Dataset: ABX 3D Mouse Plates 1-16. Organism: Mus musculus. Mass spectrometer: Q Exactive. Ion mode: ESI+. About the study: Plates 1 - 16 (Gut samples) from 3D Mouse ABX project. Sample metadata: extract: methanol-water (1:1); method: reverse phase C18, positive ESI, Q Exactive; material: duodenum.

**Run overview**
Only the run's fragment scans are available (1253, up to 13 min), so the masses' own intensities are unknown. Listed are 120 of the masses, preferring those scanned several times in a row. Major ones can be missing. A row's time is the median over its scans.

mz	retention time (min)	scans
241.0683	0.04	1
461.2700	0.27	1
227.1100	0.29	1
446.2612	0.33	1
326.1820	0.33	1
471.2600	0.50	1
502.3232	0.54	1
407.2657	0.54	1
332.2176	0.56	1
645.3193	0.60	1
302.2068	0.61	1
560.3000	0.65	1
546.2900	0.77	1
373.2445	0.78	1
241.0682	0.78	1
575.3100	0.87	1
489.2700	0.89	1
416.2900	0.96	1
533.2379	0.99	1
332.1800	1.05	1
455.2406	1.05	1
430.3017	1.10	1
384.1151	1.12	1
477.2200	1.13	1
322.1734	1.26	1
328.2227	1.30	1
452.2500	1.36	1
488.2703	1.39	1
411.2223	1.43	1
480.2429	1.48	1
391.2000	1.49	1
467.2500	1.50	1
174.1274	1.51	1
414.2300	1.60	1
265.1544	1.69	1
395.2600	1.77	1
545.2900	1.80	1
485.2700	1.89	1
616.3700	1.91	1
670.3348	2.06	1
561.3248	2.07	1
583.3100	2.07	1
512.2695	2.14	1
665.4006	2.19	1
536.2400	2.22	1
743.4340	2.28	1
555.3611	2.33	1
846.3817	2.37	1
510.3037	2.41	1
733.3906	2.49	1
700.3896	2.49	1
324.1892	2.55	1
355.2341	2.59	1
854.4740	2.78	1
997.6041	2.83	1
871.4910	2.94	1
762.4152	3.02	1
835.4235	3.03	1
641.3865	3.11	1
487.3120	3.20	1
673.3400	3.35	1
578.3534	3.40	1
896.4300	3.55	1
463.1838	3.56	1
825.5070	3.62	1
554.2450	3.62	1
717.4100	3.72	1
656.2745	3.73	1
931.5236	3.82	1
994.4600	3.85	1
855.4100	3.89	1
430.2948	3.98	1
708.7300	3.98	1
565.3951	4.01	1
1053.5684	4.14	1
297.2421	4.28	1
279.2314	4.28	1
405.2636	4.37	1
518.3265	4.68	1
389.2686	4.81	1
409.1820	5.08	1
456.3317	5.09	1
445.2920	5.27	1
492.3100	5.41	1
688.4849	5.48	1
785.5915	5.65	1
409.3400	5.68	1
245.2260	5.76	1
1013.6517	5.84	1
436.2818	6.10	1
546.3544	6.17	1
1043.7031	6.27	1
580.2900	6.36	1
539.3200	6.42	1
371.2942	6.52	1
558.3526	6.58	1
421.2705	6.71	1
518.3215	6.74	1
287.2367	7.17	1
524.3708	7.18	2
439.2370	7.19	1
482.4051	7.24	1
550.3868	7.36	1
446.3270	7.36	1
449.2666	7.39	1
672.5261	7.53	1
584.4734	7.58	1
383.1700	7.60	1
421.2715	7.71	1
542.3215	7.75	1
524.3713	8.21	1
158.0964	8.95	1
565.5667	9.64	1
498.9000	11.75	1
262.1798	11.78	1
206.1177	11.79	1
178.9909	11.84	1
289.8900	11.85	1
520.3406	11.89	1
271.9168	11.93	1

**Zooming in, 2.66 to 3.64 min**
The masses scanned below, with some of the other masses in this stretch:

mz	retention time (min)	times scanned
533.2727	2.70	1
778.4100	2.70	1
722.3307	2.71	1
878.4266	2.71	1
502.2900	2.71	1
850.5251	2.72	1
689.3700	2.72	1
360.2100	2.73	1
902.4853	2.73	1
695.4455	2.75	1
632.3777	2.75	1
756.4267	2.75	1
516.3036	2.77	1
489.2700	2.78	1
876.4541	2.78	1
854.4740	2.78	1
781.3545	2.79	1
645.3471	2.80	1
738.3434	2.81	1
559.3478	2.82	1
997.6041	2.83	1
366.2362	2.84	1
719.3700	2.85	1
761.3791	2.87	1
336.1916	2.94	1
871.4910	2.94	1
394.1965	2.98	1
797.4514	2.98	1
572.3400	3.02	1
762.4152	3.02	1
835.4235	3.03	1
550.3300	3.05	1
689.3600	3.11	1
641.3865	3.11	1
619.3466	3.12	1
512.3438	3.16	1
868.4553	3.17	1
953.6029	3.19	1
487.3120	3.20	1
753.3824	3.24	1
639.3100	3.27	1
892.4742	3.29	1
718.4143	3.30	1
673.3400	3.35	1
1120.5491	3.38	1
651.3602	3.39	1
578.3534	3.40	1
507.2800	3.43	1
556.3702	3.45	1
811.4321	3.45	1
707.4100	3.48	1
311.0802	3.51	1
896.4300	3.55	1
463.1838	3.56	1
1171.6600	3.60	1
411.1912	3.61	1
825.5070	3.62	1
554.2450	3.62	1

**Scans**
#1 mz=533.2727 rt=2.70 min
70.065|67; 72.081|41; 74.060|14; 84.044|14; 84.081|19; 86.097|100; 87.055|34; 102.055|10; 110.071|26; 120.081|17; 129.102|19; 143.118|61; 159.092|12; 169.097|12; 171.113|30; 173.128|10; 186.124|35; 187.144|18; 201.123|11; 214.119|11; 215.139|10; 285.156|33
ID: Best ion formula, uncertain: C25H37N6O7+. A better scan would help confirm this.
Structure candidates for C25H36N6O7 [M+H]+, most likely first:
CC(C)C(NC(=O)CN)C(=O)NC(CC(N)=O)C(=O)NC(Cc1ccccc1)C(=O)N1CCCC1C(=O)O: 0.25
other: 0.75
Annotated peaks:
m/z 285.156 C12H21N4O4+
m/z 215.139 C10H19N2O3+
m/z 214.119 C9H16N3O3+
m/z 201.123 C9H17N2O3+
m/z 187.144 C9H19N2O2+
m/z 186.124 C8H16N3O2+
m/z 173.128 C8H17N2O2+
m/z 171.113 C8H15N2O2+
m/z 169.097 C8H13N2O2+
m/z 159.092 C10H11N2+
m/z 143.118 C7H15N2O+
m/z 120.081 C8H10N+
m/z 110.071 C5H8N3+
m/z 102.055 C4H8NO2+
m/z 87.055 C3H7N2O+
m/z 86.097 C5H12N+
m/z 84.081 C5H10N+
m/z 84.044 C4H6NO+
m/z 74.060 C3H8NO+
m/z 72.081 C4H10N+
m/z 70.065 C4H8N+

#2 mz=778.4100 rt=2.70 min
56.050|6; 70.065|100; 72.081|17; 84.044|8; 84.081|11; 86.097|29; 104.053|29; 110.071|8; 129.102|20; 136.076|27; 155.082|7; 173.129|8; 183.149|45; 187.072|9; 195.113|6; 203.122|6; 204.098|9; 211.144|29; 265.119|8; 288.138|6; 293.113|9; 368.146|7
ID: Low-mass fragments fit 173.129 C8H17N2O2+, 155.082 C7H11N2O2+, 136.076 C8H10NO+, 110.071 C5H8N3+, 86.097 C5H12N+, 84.081 C5H10N+, 84.044 C4H6NO+, 72.081 C4H10N+, 70.065 C4H8N+, 56.050 C3H6N+.

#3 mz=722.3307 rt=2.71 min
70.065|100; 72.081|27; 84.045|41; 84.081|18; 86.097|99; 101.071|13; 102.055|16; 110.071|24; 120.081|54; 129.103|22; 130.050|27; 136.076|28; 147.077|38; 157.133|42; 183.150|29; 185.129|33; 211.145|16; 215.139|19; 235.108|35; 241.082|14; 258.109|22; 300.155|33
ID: Ion C32H48N7O12+, likely [M+H]+ of C32H47N7O12; structure open.
Annotated peaks:
m/z 300.155 C13H22N3O5+
m/z 241.082 C10H13N2O5+
m/z 235.108 C12H15N2O3+
m/z 215.139 C10H19N2O3+
m/z 211.145 C11H19N2O2+
m/z 185.129 C9H17N2O2+
m/z 183.150 C10H19N2O+
m/z 157.133 C8H17N2O+
m/z 147.077 C5H11N2O3+
m/z 136.076 C8H10NO+
m/z 130.050 C5H8NO3+
m/z 120.081 C8H10N+
m/z 110.071 C5H8N3+
m/z 102.055 C4H8NO2+
m/z 101.071 C4H9N2O+
m/z 86.097 C5H12N+
m/z 84.081 C5H10N+
m/z 84.045 C4H6NO+
m/z 72.081 C4H10N+
m/z 70.065 C4H8N+

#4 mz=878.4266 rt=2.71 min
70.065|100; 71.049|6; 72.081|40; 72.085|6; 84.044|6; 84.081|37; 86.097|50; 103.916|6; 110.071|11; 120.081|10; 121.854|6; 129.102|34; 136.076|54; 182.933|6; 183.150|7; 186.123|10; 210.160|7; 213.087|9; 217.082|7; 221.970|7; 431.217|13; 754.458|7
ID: Best ion formula, uncertain: C39H60N9O14+. A better scan would help confirm this.
Annotated peaks:
m/z 217.082 C8H13N2O5+
m/z 213.087 C9H13N2O4+
m/z 210.160 C11H20N3O+
m/z 186.123 C8H16N3O2+
m/z 183.150 C10H19N2O+
m/z 136.076 C8H10NO+
m/z 120.081 C8H10N+
m/z 110.071 C5H8N3+
m/z 86.097 C5H12N+
m/z 84.081 C5H10N+
m/z 84.044 C4H6NO+
m/z 72.081 C4H10N+
m/z 71.049 C4H7O+
m/z 70.065 C4H8N+

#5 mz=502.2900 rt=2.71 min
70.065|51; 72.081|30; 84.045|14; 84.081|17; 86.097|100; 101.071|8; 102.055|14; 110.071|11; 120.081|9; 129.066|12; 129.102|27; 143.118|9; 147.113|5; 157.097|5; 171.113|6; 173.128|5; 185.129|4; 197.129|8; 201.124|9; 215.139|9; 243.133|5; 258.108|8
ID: Best ion formula, uncertain: C22H40N5O8+.
Annotated peaks:
m/z 258.108 C10H16N3O5+
m/z 243.133 C11H19N2O4+
m/z 215.139 C10H19N2O3+
m/z 201.124 C9H17N2O3+
m/z 197.129 C10H17N2O2+
m/z 185.129 C9H17N2O2+
m/z 173.128 C8H17N2O2+
m/z 171.113 C8H15N2O2+
m/z 157.097 C7H13N2O2+
m/z 147.113 C6H15N2O2+
m/z 143.118 C7H15N2O+
m/z 129.066 C5H9N2O2+
m/z 120.081 C8H10N+
m/z 110.071 C5H8N3+
m/z 102.055 C4H8NO2+
m/z 101.071 C4H9N2O+
m/z 86.097 C5H12N+
m/z 84.081 C5H10N+
m/z 84.045 C4H6NO+
m/z 72.081 C4H10N+
m/z 70.065 C4H8N+

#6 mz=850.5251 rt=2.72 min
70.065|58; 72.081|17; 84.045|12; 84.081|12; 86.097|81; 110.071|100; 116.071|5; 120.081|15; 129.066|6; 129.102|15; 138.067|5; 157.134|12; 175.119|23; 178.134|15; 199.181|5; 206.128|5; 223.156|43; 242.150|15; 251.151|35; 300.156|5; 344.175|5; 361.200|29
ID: Low-mass fragments fit 157.134 C8H17N2O+, 129.066 C5H9N2O2+, 120.081 C8H10N+, 116.071 C5H10NO2+, 110.071 C5H8N3+, 86.097 C5H12N+, 84.081 C5H10N+, 84.045 C4H6NO+, 72.081 C4H10N+, 70.065 C4H8N+.

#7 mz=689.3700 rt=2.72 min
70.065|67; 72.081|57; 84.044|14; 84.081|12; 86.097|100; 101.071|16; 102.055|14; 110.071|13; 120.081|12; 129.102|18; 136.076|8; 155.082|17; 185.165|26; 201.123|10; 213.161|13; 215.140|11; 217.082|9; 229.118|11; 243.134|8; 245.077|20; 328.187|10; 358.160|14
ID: Best ion formula, uncertain: C30H53N6O12+.
Annotated peaks:
m/z 328.187 C15H26N3O5+
m/z 245.077 C9H13N2O6+
m/z 243.134 C11H19N2O4+
m/z 229.118 C10H17N2O4+
m/z 217.082 C8H13N2O5+
m/z 215.140 C10H19N2O3+
m/z 213.161 C11H21N2O2+
m/z 201.123 C9H17N2O3+
m/z 185.165 C10H21N2O+
m/z 155.082 C7H11N2O2+
m/z 136.076 C8H10NO+
m/z 120.081 C8H10N+
m/z 110.071 C5H8N3+
m/z 102.055 C4H8NO2+
m/z 101.071 C4H9N2O+
m/z 86.097 C5H12N+
m/z 84.081 C5H10N+
m/z 84.044 C4H6NO+
m/z 72.081 C4H10N+
m/z 70.065 C4H8N+

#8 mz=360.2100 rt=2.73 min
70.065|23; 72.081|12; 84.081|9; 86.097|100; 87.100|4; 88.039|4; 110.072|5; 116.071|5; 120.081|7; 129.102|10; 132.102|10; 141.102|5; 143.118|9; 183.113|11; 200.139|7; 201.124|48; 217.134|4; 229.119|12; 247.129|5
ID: Low-mass fragments fit 143.118 C7H15N2O+, 141.102 C7H13N2O+, 132.102 C6H14NO2+, 120.081 C8H10N+, 86.097 C5H12N+, 84.081 C5H10N+, 72.081 C4H10N+, 70.065 C4H8N+.

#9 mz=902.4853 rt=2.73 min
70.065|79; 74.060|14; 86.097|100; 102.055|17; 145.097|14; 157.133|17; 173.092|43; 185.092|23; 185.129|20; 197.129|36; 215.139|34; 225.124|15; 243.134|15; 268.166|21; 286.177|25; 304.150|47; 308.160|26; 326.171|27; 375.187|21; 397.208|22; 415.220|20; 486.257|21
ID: Best ion formula, uncertain: C39H68N9O15+.
Annotated peaks:
m/z 308.160 C15H22N3O4+
m/z 304.150 C12H22N3O6+
m/z 268.166 C13H22N3O3+
m/z 225.124 C11H17N2O3+
m/z 215.139 C10H19N2O3+
m/z 197.129 C10H17N2O2+
m/z 185.129 C9H17N2O2+
m/z 185.092 C8H13N2O3+
m/z 173.092 C7H13N2O3+
m/z 157.133 C8H17N2O+
m/z 145.097 C6H13N2O2+
m/z 102.055 C4H8NO2+
m/z 86.097 C5H12N+
m/z 74.060 C3H8NO+
m/z 70.065 C4H8N+

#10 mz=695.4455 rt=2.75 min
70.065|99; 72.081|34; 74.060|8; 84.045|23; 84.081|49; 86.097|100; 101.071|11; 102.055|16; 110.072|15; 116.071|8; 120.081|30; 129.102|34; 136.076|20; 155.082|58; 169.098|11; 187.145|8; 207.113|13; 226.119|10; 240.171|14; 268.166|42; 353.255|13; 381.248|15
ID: Ion C33H59N8O8+, likely [M+H]+ of C33H58N8O8; structure open.
Annotated peaks:
m/z 353.255 C18H33N4O3+
m/z 268.166 C13H22N3O3+
m/z 240.171 C12H22N3O2+
m/z 226.119 C10H16N3O3+
m/z 207.113 C11H15N2O2+
m/z 187.145 C9H19N2O2+
m/z 169.098 C8H13N2O2+
m/z 155.082 C7H11N2O2+
m/z 136.076 C8H10NO+
m/z 120.081 C8H10N+
m/z 116.071 C5H10NO2+
m/z 110.072 C5H8N3+
m/z 102.055 C4H8NO2+
m/z 101.071 C4H9N2O+
m/z 86.097 C5H12N+
m/z 84.081 C5H10N+
m/z 84.045 C4H6NO+
m/z 74.060 C3H8NO+
m/z 72.081 C4H10N+
m/z 70.065 C4H8N+

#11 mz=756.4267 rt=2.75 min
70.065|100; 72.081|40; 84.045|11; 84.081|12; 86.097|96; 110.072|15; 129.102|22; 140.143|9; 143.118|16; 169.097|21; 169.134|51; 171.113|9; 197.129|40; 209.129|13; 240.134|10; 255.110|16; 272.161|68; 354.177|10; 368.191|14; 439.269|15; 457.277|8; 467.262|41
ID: Formula candidates: C37H62N3O13+, score 0.16. Low-mass fragments fit 171.113 C8H15N2O2+, 169.134 C9H17N2O+, 169.097 C8H13N2O2+, 143.118 C7H15N2O+, 140.143 C9H18N+, 110.072 C5H8N3+, 86.097 C5H12N+, 84.081 C5H10N+, 84.045 C4H6NO+, 72.081 C4H10N+, 70.065 C4H8N+.

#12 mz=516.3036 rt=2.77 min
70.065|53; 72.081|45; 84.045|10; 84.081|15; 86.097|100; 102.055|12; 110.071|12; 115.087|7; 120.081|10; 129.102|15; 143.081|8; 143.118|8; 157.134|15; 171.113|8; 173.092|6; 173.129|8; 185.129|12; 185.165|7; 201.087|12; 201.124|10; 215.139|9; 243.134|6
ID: Ion C23H42N5O8+, likely [M+H]+ of C23H41N5O8; structure open. A better scan would help confirm this.
Annotated peaks:
m/z 243.134 C11H19N2O4+
m/z 215.139 C10H19N2O3+
m/z 201.124 C9H17N2O3+
m/z 201.087 C8H13N2O4+
m/z 185.165 C10H21N2O+
m/z 185.129 C9H17N2O2+
m/z 173.129 C8H17N2O2+
m/z 173.092 C7H13N2O3+
m/z 171.113 C8H15N2O2+
m/z 157.134 C8H17N2O+
m/z 143.118 C7H15N2O+
m/z 143.081 C6H11N2O2+
m/z 120.081 C8H10N+
m/z 115.087 C5H11N2O+
m/z 110.071 C5H8N3+
m/z 102.055 C4H8NO2+
m/z 86.097 C5H12N+
m/z 84.081 C5H10N+
m/z 84.045 C4H6NO+
m/z 72.081 C4H10N+
m/z 70.065 C4H8N+

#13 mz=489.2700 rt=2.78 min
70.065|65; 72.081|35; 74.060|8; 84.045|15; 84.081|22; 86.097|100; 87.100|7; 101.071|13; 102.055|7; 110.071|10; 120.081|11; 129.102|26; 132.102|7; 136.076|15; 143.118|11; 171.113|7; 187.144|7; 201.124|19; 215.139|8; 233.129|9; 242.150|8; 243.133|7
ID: Best ion formula, uncertain: C23H38N4NaO6+. This ion alone may not settle the call.
Annotated peaks:
m/z 243.133 C9H20N2NaO4+
m/z 242.150 C11H20N3O3+
m/z 233.129 C13H17N2O2+
m/z 215.139 C10H19N2O3+
m/z 201.124 C9H17N2O3+
m/z 187.144 C9H19N2O2+
m/z 171.113 C8H15N2O2+
m/z 143.118 C7H15N2O+
m/z 136.076 C8H10NO+
m/z 132.102 C6H14NO2+
m/z 120.081 C8H10N+
m/z 110.071 C5H8N3+
m/z 102.055 C4H8NO2+
m/z 101.071 C4H9N2O+
m/z 86.097 C5H12N+
m/z 84.081 C5H10N+
m/z 84.045 C4H6NO+
m/z 74.060 C3H8NO+
m/z 72.081 C4H10N+
m/z 70.065 C4H8N+

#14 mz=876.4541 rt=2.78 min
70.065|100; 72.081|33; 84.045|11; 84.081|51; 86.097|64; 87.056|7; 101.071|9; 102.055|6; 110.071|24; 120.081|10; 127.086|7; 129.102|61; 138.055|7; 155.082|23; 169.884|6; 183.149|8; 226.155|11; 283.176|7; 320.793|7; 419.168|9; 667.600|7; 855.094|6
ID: Ion C37H63N11NaO12+, likely [M+Na]+ of C37H63N11O12; structure open. This ion alone may not settle the call.
Annotated peaks:
m/z 226.155 C11H20N3O2+
m/z 183.149 C10H19N2O+
m/z 155.082 C7H11N2O2+
m/z 138.055 C7H8NO2+
m/z 127.086 C6H11N2O+
m/z 120.081 C8H10N+
m/z 110.071 C5H8N3+
m/z 102.055 C4H8NO2+
m/z 101.071 C4H9N2O+
m/z 87.056 C3H7N2O+
m/z 86.097 C5H12N+
m/z 84.081 C5H10N+
m/z 84.045 C4H6NO+
m/z 72.081 C4H10N+
m/z 70.065 C4H8N+

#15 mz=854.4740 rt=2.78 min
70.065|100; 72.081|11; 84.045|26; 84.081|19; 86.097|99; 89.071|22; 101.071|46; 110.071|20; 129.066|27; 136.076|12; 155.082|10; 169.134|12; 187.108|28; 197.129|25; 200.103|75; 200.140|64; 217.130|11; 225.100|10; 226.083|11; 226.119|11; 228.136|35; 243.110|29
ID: Comes out with scan 14, and together they fit one molecule, C37H63N11O12, as [M+Na]+ there and [M+H]+ here. That would make the ion C37H64N11O12+.
Annotated peaks:
m/z 226.119 C10H16N3O3+
m/z 225.100 C11H15NO4+•
m/z 217.130 C8H17N4O3+
m/z 200.140 C9H18N3O2+
m/z 200.103 C8H14N3O3+
m/z 197.129 C10H17N2O2+
m/z 187.108 C8H15N2O3+
m/z 169.134 C9H17N2O+
m/z 155.082 C7H11N2O2+
m/z 136.076 C8H10NO+
m/z 129.066 C5H9N2O2+
m/z 110.071 C5H8N3+
m/z 101.071 C4H9N2O+
m/z 89.071 C3H9N2O+
m/z 86.097 C5H12N+
m/z 84.081 C5H10N+
m/z 84.045 C4H6NO+
m/z 72.081 C4H10N+
m/z 70.065 C4H8N+

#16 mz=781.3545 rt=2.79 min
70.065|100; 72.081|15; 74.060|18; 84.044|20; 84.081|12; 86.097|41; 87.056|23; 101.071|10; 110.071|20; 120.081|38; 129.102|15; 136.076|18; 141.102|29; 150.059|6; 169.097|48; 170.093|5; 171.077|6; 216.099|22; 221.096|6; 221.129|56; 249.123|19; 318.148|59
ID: Ion C34H53N8O11S+, likely [M+H]+ of C34H52N8O11S; structure open.
Annotated peaks:
m/z 216.099 C9H10N7+
m/z 171.077 C7H11N2O3+
m/z 170.093 C7H12N3O2+
m/z 150.059 C5H12NO2S+
m/z 141.102 C7H13N2O+
m/z 136.076 C8H10NO+
m/z 120.081 C8H10N+
m/z 110.071 C5H8N3+
m/z 101.071 C4H9N2O+
m/z 87.056 C3H7N2O+
m/z 86.097 C5H12N+
m/z 84.081 C5H10N+
m/z 84.044 C4H6NO+
m/z 74.060 C3H8NO+
m/z 72.081 C4H10N+
m/z 70.065 C4H8N+

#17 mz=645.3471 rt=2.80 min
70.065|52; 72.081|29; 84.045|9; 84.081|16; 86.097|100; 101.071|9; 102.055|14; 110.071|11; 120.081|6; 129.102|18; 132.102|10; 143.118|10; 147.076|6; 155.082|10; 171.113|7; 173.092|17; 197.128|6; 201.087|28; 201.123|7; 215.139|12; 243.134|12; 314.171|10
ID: Best ion formula, uncertain: C28H49N6O11+.
Annotated peaks:
m/z 314.171 C14H24N3O5+
m/z 243.134 C11H19N2O4+
m/z 215.139 C10H19N2O3+
m/z 201.123 C9H17N2O3+
m/z 201.087 C8H13N2O4+
m/z 197.128 C10H17N2O2+
m/z 173.092 C7H13N2O3+
m/z 171.113 C8H15N2O2+
m/z 155.082 C7H11N2O2+
m/z 147.076 C5H11N2O3+
m/z 143.118 C7H15N2O+
m/z 132.102 C6H14NO2+
m/z 120.081 C8H10N+
m/z 110.071 C5H8N3+
m/z 102.055 C4H8NO2+
m/z 101.071 C4H9N2O+
m/z 86.097 C5H12N+
m/z 84.081 C5H10N+
m/z 84.045 C4H6NO+
m/z 72.081 C4H10N+
m/z 70.065 C4H8N+

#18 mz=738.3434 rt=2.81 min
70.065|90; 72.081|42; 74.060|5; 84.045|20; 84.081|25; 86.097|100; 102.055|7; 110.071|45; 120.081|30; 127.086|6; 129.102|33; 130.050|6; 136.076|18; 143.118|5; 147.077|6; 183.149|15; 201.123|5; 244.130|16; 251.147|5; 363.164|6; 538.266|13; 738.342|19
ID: Best ion formula, uncertain: C34H49N7NaO10+. This ion alone may not settle the call.
Annotated peaks:
m/z 738.342 C34H49N7NaO10+ precursor
m/z 201.123 C9H17N2O3+
m/z 183.149 C10H19N2O+
m/z 147.077 C5H11N2O3+
m/z 143.118 C7H15N2O+
m/z 136.076 C8H10NO+
m/z 130.050 C5H8NO3+
m/z 127.086 C6H11N2O+
m/z 120.081 C8H10N+
m/z 110.071 C5H8N3+
m/z 102.055 C4H8NO2+
m/z 86.097 C5H12N+
m/z 84.081 C5H10N+
m/z 84.045 C4H6NO+
m/z 74.060 C3H8NO+
m/z 72.081 C4H10N+
m/z 70.065 C4H8N+

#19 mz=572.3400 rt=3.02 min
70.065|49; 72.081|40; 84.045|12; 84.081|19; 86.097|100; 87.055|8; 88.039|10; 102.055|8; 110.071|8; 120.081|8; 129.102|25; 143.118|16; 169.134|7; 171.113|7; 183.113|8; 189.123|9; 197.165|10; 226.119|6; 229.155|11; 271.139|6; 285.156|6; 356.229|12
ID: Low-mass fragments fit 171.113 C8H15N2O2+, 169.134 C9H17N2O+, 143.118 C7H15N2O+, 120.081 C8H10N+, 110.071 C5H8N3+, 102.055 C4H8NO2+, 88.039 C3H6NO2+, 87.055 C3H7N2O+, 86.097 C5H12N+, 84.081 C5H10N+, 84.045 C4H6NO+, 72.081 C4H10N+, 70.065 C4H8N+.

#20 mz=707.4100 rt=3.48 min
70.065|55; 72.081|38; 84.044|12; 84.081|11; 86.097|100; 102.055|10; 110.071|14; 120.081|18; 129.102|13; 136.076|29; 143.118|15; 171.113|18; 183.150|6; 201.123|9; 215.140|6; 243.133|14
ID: Formula candidates: C37H59N2O11+, score 0.24. Low-mass fragments fit 143.118 C7H15N2O+, 136.076 C8H10NO+, 120.081 C8H10N+, 110.071 C5H8N3+, 102.055 C4H8NO2+, 86.097 C5H12N+, 84.081 C5H10N+, 84.044 C4H6NO+, 72.081 C4H10N+, 70.065 C4H8N+.

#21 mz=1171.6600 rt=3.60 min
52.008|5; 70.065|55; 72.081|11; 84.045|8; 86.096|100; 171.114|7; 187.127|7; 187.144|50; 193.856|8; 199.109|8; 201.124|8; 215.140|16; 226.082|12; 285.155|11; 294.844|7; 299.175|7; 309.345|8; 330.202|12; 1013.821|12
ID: Low-mass fragments fit 86.096 C5H12N+, 84.045 C4H6NO+, 72.081 C4H10N+, 70.065 C4H8N+.

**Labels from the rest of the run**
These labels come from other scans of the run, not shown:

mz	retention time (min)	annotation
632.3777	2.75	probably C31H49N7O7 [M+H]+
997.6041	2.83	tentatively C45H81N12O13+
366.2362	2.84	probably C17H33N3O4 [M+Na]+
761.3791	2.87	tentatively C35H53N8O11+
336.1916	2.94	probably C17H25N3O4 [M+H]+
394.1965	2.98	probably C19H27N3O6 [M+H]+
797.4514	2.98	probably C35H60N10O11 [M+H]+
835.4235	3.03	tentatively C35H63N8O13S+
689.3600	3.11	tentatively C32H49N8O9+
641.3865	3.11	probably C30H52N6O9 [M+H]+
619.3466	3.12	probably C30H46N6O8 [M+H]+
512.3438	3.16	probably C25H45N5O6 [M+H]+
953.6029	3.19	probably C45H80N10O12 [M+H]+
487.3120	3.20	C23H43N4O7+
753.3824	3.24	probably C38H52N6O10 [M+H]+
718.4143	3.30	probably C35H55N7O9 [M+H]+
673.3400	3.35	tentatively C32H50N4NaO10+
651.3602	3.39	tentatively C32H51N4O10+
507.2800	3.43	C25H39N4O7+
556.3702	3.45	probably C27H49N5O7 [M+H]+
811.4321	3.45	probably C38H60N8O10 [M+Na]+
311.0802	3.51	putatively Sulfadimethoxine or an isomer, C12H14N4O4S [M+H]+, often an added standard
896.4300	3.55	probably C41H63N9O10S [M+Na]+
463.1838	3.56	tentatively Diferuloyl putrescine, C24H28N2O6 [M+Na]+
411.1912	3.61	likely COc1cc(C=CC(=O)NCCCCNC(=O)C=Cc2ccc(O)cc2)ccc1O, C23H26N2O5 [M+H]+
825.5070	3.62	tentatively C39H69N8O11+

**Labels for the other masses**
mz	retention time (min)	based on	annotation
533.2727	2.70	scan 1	tentatively C25H37N6O7+
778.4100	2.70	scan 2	unassigned
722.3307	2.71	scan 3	probably C32H47N7O12 [M+H]+
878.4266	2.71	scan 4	tentatively C39H60N9O14+
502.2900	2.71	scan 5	tentatively C22H40N5O8+
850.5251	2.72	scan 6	unassigned
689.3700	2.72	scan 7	tentatively C30H53N6O12+
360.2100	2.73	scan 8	unassigned
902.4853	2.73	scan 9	tentatively C39H68N9O15+
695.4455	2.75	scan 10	probably C33H58N8O8 [M+H]+
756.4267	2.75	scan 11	unassigned
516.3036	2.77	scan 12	probably C23H41N5O8 [M+H]+
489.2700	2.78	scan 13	tentatively C23H38N4NaO6+
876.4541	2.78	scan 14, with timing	probably [M+Na]+ of the molecule that gives 854.4740 (C37H63N11O12)
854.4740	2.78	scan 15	probably C37H63N11O12 [M+H]+
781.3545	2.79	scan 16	probably C34H52N8O11S [M+H]+
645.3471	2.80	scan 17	tentatively C28H49N6O11+
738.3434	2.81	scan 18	tentatively C34H49N7NaO10+
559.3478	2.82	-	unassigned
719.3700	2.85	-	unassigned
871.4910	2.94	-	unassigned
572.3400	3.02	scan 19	unassigned
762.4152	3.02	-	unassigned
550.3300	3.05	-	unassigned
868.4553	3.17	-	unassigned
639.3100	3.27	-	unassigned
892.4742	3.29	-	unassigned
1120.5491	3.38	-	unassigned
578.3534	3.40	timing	probably [M+Na]+ of the molecule that gives 556.3702 (C27H49N5O7)
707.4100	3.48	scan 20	unassigned
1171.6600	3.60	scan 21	unassigned
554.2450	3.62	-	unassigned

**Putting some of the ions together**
- At 2.78 min, 2 masses probably come from one molecule, C37H63N11O12: 854.4740 [M+H]+ and 876.4541 [M+Na]+.
- At 3.45 min, 2 masses probably come from one molecule, C27H49N5O7: 556.3702 [M+H]+ and 578.3534 [M+Na]+.